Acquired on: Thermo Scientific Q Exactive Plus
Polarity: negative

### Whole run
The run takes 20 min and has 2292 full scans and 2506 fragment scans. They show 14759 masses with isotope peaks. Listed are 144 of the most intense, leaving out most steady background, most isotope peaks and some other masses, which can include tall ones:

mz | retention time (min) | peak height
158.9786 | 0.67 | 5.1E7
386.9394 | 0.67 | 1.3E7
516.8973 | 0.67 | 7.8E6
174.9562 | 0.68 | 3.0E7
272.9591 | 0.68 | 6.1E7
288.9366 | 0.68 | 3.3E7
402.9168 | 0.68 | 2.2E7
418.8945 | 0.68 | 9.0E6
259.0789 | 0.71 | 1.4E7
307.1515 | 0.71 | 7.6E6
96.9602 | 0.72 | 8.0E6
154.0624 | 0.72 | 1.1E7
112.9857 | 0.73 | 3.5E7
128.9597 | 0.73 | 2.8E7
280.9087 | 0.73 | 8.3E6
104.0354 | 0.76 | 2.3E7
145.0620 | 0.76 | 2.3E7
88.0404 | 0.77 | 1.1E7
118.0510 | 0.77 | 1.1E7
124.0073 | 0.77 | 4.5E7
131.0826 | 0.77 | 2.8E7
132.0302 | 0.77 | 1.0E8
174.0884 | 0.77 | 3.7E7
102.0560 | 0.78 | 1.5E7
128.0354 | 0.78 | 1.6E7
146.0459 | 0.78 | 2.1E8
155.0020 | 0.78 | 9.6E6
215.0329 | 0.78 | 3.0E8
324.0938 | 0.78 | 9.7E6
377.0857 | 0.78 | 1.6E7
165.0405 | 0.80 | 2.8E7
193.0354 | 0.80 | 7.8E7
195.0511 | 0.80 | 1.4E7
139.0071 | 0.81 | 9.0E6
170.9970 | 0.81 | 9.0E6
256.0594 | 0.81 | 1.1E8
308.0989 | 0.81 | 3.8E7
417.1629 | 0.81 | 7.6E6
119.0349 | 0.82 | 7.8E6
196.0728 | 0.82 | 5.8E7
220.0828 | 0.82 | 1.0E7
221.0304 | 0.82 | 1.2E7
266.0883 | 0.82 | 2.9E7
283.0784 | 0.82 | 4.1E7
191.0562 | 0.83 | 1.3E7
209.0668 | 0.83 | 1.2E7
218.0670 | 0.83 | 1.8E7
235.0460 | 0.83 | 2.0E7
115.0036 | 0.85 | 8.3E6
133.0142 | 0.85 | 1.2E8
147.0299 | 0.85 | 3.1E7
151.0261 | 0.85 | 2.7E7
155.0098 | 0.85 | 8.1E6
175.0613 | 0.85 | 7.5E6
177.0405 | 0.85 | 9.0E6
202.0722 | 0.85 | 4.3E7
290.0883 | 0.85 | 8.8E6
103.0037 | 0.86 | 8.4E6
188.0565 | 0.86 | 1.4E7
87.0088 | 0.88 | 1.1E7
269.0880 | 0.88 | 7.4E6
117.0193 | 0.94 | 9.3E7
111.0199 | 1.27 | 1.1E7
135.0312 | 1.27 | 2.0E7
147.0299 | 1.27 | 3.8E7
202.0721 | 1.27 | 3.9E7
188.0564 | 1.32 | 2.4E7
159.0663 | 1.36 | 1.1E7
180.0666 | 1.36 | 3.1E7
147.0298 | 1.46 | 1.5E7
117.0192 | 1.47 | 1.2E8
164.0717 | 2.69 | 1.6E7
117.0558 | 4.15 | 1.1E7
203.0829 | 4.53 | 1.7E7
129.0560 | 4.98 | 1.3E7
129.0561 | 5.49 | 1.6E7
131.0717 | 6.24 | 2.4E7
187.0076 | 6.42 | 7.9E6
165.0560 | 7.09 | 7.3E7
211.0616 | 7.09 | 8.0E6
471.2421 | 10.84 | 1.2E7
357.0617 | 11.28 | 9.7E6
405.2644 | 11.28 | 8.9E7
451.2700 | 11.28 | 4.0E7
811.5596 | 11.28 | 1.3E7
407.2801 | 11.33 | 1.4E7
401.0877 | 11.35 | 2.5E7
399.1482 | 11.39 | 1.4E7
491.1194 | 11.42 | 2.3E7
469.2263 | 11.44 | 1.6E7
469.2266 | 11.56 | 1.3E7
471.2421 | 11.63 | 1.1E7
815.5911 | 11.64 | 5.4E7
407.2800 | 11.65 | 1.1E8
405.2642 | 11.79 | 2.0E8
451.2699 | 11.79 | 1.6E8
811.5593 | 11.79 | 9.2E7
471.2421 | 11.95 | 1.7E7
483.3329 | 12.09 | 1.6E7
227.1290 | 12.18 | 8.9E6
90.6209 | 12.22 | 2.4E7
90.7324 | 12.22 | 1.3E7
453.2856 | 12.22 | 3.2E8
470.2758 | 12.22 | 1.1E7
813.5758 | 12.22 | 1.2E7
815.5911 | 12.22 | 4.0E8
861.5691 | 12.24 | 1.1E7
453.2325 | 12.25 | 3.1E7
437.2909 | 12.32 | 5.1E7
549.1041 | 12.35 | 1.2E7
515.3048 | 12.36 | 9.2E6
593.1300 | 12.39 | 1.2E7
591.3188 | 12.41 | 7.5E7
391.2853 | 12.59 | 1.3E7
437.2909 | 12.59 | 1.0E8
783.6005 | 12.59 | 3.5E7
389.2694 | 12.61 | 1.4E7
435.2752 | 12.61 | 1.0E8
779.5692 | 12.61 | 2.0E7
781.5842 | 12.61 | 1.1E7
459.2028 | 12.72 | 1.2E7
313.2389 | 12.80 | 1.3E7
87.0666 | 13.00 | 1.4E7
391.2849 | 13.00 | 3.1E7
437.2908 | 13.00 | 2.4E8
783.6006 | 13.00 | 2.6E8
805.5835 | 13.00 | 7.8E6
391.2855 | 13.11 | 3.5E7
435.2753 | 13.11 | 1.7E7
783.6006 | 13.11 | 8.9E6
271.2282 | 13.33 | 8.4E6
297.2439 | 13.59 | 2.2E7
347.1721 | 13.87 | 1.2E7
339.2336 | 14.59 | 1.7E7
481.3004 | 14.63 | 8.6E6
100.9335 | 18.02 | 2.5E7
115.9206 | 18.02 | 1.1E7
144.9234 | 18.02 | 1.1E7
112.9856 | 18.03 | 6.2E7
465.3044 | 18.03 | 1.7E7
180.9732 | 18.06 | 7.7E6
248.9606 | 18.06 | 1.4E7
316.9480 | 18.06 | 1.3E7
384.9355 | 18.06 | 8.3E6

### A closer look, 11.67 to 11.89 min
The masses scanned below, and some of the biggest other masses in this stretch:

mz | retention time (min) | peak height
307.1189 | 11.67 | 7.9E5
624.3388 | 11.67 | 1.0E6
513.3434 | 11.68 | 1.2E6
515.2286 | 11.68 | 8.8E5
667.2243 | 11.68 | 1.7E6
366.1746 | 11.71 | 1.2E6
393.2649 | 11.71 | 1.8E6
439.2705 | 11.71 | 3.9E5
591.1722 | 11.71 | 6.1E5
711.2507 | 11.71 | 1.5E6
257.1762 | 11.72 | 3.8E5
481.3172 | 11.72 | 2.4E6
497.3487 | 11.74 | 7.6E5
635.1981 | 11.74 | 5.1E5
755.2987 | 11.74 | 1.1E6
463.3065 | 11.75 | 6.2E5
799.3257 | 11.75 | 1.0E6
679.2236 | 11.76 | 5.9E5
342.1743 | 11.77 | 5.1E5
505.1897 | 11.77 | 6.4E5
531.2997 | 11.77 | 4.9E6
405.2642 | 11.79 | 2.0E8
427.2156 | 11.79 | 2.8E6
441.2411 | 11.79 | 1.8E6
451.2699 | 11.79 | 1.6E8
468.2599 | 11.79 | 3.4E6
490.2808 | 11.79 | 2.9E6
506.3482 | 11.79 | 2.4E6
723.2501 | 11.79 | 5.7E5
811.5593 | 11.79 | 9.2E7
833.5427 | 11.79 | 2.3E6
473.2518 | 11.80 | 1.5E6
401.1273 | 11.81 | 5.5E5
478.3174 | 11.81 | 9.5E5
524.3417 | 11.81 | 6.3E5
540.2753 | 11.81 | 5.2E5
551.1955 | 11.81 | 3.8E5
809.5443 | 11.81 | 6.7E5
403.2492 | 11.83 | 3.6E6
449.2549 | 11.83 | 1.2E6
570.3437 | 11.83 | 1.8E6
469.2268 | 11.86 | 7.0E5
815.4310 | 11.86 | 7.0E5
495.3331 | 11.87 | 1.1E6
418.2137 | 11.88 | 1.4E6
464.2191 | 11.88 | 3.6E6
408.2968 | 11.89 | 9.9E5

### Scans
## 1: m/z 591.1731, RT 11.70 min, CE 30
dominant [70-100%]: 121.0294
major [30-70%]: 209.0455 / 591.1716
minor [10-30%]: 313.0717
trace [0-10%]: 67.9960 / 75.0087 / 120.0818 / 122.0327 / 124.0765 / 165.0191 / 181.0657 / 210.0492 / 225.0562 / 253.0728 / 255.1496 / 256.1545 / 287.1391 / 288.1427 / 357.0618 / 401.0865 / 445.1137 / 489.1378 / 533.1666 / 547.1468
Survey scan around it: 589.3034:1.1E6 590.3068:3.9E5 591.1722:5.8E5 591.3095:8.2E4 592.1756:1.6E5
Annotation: Likely formula C28H32O14 ([M-H]-, ion C28H31O14-). (p = 0.91).
Peaks: m/z 591.1716 C28H31O14- (precursor); m/z 489.1378 C24H25O11-; m/z 401.0865 C20H17O9-; m/z 357.0618 C18H13O8-; m/z 313.0717 C17H13O6-; m/z 225.0562 C14H9O3-; m/z 209.0455 C10H9O5-; m/z 181.0657 C13H9O-; m/z 165.0191 C8H5O4-; m/z 121.0294 C7H5O2-

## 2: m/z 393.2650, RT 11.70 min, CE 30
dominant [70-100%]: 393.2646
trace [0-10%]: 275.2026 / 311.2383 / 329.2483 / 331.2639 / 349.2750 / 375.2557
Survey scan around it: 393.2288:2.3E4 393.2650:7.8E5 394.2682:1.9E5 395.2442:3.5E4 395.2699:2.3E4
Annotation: The ion is C23H37O5-. (p = 1.00). Likely class: Steroids and steroid derivatives.
Peaks: m/z 393.2646 C23H37O5- (precursor); m/z 375.2557 C23H35O4-; m/z 349.2750 C22H37O3-; m/z 331.2639 C22H35O2-; m/z 329.2483 C22H33O2-; m/z 311.2383 C22H31O-; m/z 275.2026 C18H27O2-

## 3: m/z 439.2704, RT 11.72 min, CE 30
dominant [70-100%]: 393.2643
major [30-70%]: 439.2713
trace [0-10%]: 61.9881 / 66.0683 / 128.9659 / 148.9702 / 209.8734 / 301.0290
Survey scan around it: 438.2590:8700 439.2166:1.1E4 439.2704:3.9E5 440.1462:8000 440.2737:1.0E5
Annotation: The ion is C24H39O7-. (p = 0.99).
Peaks: m/z 439.2713 C24H39O7- (precursor); m/z 393.2643 C23H37O5-

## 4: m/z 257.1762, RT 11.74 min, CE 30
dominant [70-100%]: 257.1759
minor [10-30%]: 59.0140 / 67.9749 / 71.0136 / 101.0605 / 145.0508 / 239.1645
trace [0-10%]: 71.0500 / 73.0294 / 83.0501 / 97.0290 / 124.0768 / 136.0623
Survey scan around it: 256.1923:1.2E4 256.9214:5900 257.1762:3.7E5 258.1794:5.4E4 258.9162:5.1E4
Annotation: Tentatively the lipid FA 14:1;O2 (C14H26O4, [M-H]-). (p = 0.57).
Peaks: m/z 257.1759 C14H25O4- (precursor); m/z 239.1645 C14H23O3-; m/z 145.0508 C6H9O4-; m/z 101.0605 C5H9O2-; m/z 97.0290 C5H5O2-; m/z 83.0501 C5H7O-; m/z 73.0294 C3H5O2-; m/z 71.0500 C4H7O-; m/z 71.0136 C3H3O2-; m/z 59.0140 C2H3O2-

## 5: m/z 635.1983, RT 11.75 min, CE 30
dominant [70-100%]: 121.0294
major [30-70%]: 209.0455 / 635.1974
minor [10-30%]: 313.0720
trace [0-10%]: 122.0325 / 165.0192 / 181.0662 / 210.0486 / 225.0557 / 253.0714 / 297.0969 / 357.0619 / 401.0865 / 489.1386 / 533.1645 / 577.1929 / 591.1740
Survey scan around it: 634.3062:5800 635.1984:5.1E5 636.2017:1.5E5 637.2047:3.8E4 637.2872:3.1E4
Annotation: Likely formula C30H36O15 ([M-H]-, ion C30H35O15-). (p = 0.73).
Peaks: m/z 635.1974 C30H35O15- (precursor); m/z 533.1645 C26H29O12-; m/z 401.0865 C20H17O9-; m/z 313.0720 C17H13O6-; m/z 253.0714 C12H13O6-; m/z 225.0557 C14H9O3-; m/z 209.0455 C10H9O5-; m/z 165.0192 C8H5O4-; m/z 121.0294 C7H5O2-

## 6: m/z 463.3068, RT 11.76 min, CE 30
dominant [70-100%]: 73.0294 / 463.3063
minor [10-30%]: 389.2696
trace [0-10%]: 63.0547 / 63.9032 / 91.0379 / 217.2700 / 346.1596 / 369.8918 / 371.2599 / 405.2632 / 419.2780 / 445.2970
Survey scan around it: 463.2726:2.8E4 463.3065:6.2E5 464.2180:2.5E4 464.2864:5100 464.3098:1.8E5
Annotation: The ion is C27H43O6-. (p = 1.00). Likely class: Steroids and steroid derivatives.
Peaks: m/z 463.3063 C27H43O6- (precursor); m/z 405.2632 C24H37O5-; m/z 389.2696 C24H37O4-; m/z 371.2599 C24H35O3-; m/z 73.0294 C3H5O2-

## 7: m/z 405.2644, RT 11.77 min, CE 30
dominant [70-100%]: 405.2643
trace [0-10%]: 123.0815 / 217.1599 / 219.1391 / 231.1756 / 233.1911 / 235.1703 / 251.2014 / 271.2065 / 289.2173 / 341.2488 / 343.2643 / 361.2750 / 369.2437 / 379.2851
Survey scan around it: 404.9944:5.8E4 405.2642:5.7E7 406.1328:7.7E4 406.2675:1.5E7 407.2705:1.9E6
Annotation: [M-H]- of C24H38O5. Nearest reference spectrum 7-Ketodeoxycholic acid, CC(CCC(=O)O)C1CCC2C3C(=O)CC4CC(O)CCC4(C)C3CC(O)C12C; the fit is partial, so an isomer is as likely. (Lipids and lipid-like molecules > Steroids and steroid derivatives).
Peaks: m/z 405.2643 C24H37O5- (precursor); m/z 369.2437 C24H33O3-; m/z 361.2750 C23H37O3-; m/z 343.2643 C23H35O2-; m/z 341.2488 C23H33O2-; m/z 289.2173 C19H29O2-; m/z 271.2065 C19H27O-; m/z 251.2014 C16H27O2-; m/z 235.1703 C15H23O2-; m/z 233.1911 C16H25O-; m/z 231.1756 C16H23O-; m/z 219.1391 C14H19O2-; m/z 217.1599 C15H21O-; m/z 123.0815 C8H11O-

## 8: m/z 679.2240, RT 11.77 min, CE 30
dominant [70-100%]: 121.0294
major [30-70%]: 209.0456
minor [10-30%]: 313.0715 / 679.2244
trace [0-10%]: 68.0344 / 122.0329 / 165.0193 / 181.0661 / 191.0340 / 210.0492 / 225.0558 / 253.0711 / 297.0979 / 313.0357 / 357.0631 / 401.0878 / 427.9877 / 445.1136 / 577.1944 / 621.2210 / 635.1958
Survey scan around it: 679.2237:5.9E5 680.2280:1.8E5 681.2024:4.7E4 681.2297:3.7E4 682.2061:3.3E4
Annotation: Likely formula C32H40O16 ([M-H]-, ion C32H39O16-). (p = 0.85).
Peaks: m/z 679.2244 C32H39O16- (precursor); m/z 577.1944 C28H33O13-; m/z 401.0878 C20H17O9-; m/z 357.0631 C18H13O8-; m/z 313.0715 C17H13O6-; m/z 253.0711 C12H13O6-; m/z 225.0558 C14H9O3-; m/z 209.0456 C10H9O5-; m/z 165.0193 C8H5O4-; m/z 121.0294 C7H5O2-

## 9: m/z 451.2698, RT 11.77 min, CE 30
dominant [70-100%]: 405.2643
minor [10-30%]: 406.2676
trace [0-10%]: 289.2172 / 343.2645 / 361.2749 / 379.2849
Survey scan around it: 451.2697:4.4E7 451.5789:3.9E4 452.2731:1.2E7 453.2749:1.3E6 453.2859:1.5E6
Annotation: Appears at about the same time as scan 7, and the two masses fit one molecule, C24H38O5, as [M-H]- there and [M+HCOO]- here. That would make the ion C25H39O7-.
Peaks: m/z 405.2643 C24H37O5-

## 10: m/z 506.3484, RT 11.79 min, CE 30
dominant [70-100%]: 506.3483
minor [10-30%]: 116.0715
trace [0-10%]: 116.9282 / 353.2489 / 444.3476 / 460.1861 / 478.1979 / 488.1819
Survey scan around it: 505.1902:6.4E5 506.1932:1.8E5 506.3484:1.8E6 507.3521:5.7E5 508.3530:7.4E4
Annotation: [M-H]- of C29H49NO6; probably Val-CA, CC(C)C(NC(=O)CCC(C)C1CCC2C3C(O)CC4CC(O)CCC4(C)C3CC(O)C12C)C(=O)O or a near isomer. (p = 0.87). Likely class: Steroids and steroid derivatives.
Peaks: m/z 506.3483 C29H48NO6- (precursor); m/z 444.3476 C28H46NO3-; m/z 116.0715 C5H10NO2-
Ranked candidates for C29H49NO6 [M-H]-: Val-CA, CC(C)C(NC(=O)CCC(C)C1CCC2C3C(O)CC4CC(O)CCC4(C)C3CC(O)C12C)C(=O)O (8%); CC(C)C(NC(=O)CCC(C)C1C(O)CC2C3C(O)CC4CC(O)CCC4(C)C3CCC21C)C(=O)O (in silico) (3%); not listed (89%)

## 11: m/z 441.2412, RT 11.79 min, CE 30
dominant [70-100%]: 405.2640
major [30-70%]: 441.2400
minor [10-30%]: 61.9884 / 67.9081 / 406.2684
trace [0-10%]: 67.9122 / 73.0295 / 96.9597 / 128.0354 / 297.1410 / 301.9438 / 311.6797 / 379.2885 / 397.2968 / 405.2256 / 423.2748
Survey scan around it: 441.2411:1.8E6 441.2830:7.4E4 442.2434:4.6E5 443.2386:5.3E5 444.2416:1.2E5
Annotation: Appears at about the same time as scan 7, and together they fit one molecule, C24H38O5, as [M-H]- there and [M+Cl]- here. So this ion is probably C24H38ClO5-.
Peaks: m/z 441.2400 C24H38ClO5- (precursor); m/z 405.2640 C24H37O5-

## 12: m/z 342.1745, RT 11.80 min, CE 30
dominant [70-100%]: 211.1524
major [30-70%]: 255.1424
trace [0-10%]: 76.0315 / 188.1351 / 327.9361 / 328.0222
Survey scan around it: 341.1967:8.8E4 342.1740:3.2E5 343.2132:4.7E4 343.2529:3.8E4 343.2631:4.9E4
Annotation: Likely formula C17H29NO4S ([M-H]-, ion C17H28NO4S-). (p = 0.94). Likely class: Carboxylic acids and derivatives.
Peaks: m/z 255.1424 C14H23O2S-; m/z 211.1524 C13H23S-

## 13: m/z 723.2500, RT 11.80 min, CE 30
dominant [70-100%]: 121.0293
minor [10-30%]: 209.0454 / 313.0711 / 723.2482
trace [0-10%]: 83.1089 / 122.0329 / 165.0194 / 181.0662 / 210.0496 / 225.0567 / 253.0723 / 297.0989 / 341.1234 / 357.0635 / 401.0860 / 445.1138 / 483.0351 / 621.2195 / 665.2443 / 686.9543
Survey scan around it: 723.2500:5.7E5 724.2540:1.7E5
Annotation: Likely formula C34H44O17 ([M-H]-, ion C34H43O17-). (p = 0.75).
Peaks: m/z 723.2482 C34H43O17- (precursor); m/z 665.2443 C32H41O15-; m/z 621.2195 C30H37O14-; m/z 401.0860 C20H17O9-; m/z 313.0711 C17H13O6-; m/z 253.0723 C12H13O6-; m/z 209.0454 C10H9O5-; m/z 165.0194 C8H5O4-; m/z 121.0293 C7H5O2-

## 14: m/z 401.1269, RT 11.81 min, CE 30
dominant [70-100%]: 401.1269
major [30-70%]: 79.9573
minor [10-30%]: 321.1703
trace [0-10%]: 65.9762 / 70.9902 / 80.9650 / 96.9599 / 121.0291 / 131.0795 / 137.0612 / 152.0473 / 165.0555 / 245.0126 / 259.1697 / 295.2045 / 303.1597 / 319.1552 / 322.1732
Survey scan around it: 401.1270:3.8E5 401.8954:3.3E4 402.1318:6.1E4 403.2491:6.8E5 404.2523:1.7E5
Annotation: Mass differences fit SO3 to 321.1703. Candidate ion formulas, none certain: C18H25O8S-, score 0.38. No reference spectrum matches.

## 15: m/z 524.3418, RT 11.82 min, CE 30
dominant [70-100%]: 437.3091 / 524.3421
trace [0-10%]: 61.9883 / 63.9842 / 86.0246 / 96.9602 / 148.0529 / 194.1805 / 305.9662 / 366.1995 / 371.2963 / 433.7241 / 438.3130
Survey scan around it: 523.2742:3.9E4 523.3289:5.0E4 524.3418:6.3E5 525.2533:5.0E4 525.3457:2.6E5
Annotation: Candidate ion formulas, none certain: C29H50NO5S-, score 0.39. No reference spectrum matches.

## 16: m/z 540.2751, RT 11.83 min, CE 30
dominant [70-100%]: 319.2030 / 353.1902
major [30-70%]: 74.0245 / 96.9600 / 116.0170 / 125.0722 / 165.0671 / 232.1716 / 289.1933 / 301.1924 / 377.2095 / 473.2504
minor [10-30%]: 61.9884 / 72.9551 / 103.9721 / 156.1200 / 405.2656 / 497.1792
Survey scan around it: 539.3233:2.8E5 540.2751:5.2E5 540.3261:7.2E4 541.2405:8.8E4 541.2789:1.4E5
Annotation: No confident formula. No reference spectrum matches.

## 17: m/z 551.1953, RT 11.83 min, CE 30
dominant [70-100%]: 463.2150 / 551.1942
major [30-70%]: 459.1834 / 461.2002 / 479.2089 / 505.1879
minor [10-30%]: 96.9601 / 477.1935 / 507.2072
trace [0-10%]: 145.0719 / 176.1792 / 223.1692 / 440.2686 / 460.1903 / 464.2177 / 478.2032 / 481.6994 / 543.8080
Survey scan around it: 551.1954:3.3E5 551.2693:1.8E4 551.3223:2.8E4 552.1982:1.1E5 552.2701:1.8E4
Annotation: Mass differences fit CH2O2 to 505.1879, C2H2O3 to 477.1935. No confident formula. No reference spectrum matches.

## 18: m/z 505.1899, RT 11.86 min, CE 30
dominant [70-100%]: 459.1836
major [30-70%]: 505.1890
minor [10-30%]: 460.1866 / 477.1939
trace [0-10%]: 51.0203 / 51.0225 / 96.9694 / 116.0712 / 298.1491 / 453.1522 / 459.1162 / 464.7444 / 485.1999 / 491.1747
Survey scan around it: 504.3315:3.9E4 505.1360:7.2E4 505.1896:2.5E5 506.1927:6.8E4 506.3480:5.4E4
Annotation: Mass differences fit CO to 477.1939, CH2O2 to 459.1836. Candidate ion formulas, none certain: C27H26FN4O5-, score 0.25; C29H30ClN2O4-, score 0.08. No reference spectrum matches.

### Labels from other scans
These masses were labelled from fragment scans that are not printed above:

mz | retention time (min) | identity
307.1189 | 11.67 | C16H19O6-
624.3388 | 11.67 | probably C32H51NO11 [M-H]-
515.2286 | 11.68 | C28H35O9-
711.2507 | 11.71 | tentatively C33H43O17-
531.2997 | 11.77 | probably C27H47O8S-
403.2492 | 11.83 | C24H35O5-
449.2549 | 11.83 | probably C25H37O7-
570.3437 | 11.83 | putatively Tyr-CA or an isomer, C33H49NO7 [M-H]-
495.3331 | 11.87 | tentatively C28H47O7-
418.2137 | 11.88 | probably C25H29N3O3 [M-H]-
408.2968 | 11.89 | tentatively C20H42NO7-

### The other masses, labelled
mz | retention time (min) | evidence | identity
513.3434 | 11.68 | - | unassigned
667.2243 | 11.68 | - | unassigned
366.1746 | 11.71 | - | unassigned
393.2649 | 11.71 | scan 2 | C23H37O5-
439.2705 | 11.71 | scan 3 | C24H39O7-
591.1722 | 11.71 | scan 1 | probably C28H32O14 [M-H]-
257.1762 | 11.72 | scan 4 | tentatively FA 14:1;O2, C14H26O4 [M-H]-
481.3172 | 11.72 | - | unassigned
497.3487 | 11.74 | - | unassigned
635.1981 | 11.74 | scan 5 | probably C30H36O15 [M-H]-
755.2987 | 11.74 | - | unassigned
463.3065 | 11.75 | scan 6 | C27H43O6-
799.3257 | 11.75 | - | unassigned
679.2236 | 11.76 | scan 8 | probably C32H40O16 [M-H]-
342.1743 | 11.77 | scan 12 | probably C17H29NO4S [M-H]-
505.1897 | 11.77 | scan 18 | unassigned
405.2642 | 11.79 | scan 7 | tentatively 7-Ketodeoxycholic acid or an isomer, C24H38O5 [M-H]-
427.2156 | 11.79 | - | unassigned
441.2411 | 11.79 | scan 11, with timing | probably [M+Cl]- of the molecule that gives 405.2642 (tentatively 7-Ketodeoxycholic acid or an isomer)
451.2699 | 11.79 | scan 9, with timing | probably [M+HCOO]- of the molecule that gives 405.2642 (tentatively 7-Ketodeoxycholic acid or an isomer)
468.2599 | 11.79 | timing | probably [M+NO3]- of the molecule that gives 405.2642 (tentatively 7-Ketodeoxycholic acid or an isomer)
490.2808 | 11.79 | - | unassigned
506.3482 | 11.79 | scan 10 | likely Val-CA or an isomer, C29H49NO6 [M-H]-
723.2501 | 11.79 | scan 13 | probably C34H44O17 [M-H]-
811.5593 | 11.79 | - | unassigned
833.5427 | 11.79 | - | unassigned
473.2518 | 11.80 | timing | probably [M-H+HCOONa]- of the molecule that gives 405.2642 (tentatively 7-Ketodeoxycholic acid or an isomer)
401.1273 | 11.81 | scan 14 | unassigned
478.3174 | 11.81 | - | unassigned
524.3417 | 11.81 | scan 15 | unassigned
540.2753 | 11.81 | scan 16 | unassigned
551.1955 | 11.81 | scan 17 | unassigned
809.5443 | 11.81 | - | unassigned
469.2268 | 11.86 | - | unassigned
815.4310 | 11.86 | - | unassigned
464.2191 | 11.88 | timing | probably [M+HCOO]- of the molecule that gives 418.2137 (C25H29N3O3)

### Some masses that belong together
- At 11.79 min, 5 masses probably come from one molecule, tentatively 7-Ketodeoxycholic acid or an isomer (C24H38O5): 405.2642 [M-H]-, 451.2699 [M+HCOO]-, 441.2411 [M+Cl]-, 468.2599 [M+NO3]- and 473.2518 [M-H+HCOONa]-.
- At 11.88 min, 2 masses probably come from one molecule, C25H29N3O3: 418.2137 [M-H]- and 464.2191 [M+HCOO]-.